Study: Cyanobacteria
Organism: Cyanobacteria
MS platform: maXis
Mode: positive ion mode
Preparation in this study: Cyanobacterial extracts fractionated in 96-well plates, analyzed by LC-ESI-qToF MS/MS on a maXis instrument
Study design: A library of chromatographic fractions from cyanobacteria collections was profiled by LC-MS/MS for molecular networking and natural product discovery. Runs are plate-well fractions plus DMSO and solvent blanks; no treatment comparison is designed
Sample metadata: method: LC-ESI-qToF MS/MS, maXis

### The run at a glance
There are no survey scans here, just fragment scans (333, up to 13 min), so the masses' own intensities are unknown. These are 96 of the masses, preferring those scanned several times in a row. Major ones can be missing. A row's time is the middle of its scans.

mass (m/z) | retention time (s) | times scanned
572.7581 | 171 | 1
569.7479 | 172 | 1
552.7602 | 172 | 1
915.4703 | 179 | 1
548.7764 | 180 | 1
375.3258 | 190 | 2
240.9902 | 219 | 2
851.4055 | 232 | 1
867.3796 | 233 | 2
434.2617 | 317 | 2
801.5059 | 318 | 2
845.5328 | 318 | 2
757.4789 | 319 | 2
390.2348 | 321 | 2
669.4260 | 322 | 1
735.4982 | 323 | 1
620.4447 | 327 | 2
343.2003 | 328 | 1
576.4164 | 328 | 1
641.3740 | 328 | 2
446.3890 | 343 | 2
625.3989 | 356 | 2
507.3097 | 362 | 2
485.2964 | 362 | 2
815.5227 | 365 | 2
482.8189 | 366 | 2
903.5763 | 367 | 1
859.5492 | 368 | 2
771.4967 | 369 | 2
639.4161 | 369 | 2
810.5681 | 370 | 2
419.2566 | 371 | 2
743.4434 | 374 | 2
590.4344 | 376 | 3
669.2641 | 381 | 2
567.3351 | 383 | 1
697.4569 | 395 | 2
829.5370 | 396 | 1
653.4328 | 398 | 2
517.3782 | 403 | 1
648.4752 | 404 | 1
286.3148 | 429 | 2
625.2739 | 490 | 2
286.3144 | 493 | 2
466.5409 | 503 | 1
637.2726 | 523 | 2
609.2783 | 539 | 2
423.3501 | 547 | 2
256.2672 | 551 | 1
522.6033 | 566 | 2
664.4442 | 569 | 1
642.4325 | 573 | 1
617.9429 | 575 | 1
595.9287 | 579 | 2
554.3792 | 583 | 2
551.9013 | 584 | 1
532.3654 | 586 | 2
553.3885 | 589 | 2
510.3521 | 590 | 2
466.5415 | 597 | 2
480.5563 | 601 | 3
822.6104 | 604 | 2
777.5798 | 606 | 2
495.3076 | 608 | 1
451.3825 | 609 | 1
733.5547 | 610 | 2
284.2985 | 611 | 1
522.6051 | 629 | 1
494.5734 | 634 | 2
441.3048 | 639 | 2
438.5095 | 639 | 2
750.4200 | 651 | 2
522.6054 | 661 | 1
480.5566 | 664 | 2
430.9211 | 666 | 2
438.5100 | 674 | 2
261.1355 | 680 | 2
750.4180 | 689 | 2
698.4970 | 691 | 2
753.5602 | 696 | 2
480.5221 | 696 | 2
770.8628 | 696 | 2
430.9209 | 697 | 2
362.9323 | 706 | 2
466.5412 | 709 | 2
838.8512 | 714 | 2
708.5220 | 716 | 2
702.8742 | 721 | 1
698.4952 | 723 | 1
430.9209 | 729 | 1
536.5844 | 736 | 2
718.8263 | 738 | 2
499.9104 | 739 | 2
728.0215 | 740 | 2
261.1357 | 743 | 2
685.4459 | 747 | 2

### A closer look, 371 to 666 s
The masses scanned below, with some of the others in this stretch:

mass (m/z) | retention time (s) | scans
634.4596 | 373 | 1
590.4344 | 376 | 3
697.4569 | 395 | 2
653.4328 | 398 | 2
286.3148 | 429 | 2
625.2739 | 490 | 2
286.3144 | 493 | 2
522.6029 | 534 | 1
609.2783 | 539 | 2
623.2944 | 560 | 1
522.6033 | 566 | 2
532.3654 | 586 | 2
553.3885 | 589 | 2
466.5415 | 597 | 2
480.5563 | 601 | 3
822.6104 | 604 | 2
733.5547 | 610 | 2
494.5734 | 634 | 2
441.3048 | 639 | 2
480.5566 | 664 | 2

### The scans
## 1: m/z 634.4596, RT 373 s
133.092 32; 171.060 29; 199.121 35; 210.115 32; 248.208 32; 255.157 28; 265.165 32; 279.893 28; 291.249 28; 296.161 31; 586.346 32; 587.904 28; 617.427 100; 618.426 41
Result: Tentative composition C33H64NO10+. A better scan would help confirm this.

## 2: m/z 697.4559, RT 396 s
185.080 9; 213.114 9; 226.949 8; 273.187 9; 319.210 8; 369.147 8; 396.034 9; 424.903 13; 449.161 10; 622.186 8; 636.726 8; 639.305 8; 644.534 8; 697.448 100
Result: Tentative composition C40H64NaO8+. The selected precursor is its M+2 isotope peak.

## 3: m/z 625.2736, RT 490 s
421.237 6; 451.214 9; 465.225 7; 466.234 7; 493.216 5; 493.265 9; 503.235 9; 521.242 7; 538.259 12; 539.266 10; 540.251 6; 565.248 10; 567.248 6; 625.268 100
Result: Tentative composition C35H37N4O7+. A better scan would help confirm this.
Annotated peaks: 625.268 C35H37N4O7+ (precursor); 567.248 C34H35N2O6+ (CH2N2O lost); 565.248 C33H33N4O5+ (C2H4O2 lost); 540.251 C32H34N3O5+ (C3H3NO2 lost); 539.266 C32H35N4O4+ (C3H2O3 lost); 503.235 C33H31N2O3+

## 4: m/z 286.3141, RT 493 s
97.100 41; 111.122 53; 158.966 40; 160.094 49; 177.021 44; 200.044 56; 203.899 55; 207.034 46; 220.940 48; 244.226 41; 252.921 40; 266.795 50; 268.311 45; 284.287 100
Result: Tentative composition C18H40NO+. A better scan would help confirm this.

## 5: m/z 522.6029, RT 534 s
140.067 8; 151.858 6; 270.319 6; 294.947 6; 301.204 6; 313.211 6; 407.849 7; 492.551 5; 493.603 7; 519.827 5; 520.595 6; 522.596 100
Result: Tentative composition C36H76N+. A better scan would help confirm this.

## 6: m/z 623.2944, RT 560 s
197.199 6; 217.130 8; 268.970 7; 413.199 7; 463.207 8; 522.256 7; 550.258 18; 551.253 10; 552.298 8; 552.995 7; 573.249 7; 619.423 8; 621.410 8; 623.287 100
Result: Tentative composition C36H39N4O6+. A better scan would help confirm this.

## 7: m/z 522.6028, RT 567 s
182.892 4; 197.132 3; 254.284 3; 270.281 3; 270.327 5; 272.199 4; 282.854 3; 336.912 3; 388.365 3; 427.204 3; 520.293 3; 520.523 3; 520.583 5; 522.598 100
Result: Tentative composition C36H76N+. A better scan would help confirm this.

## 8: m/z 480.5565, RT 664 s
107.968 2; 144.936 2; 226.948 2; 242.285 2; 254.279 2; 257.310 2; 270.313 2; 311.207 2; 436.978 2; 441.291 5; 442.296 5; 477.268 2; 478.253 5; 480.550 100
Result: Tentative composition C33H70N+. A better scan would help confirm this.

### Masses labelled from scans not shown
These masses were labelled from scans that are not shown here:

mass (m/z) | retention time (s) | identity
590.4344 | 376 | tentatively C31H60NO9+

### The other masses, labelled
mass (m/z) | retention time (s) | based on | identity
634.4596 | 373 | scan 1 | tentatively C33H64NO10+
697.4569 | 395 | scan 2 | perhaps an isotope peak of C40H64NaO8+
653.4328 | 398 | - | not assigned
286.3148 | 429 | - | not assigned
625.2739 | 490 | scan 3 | tentatively C35H37N4O7+
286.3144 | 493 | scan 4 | tentatively C18H40NO+
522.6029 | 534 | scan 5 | tentatively C36H76N+
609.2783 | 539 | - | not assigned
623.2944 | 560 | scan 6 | tentatively C36H39N4O6+
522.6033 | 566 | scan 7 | tentatively C36H76N+
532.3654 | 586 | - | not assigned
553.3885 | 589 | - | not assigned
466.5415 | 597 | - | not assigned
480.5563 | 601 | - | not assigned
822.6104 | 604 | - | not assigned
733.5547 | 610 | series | likely a PEG-type polymer or detergent, one of a series with steps of C2H4O
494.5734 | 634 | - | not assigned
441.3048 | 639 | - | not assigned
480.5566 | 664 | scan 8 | tentatively C33H70N+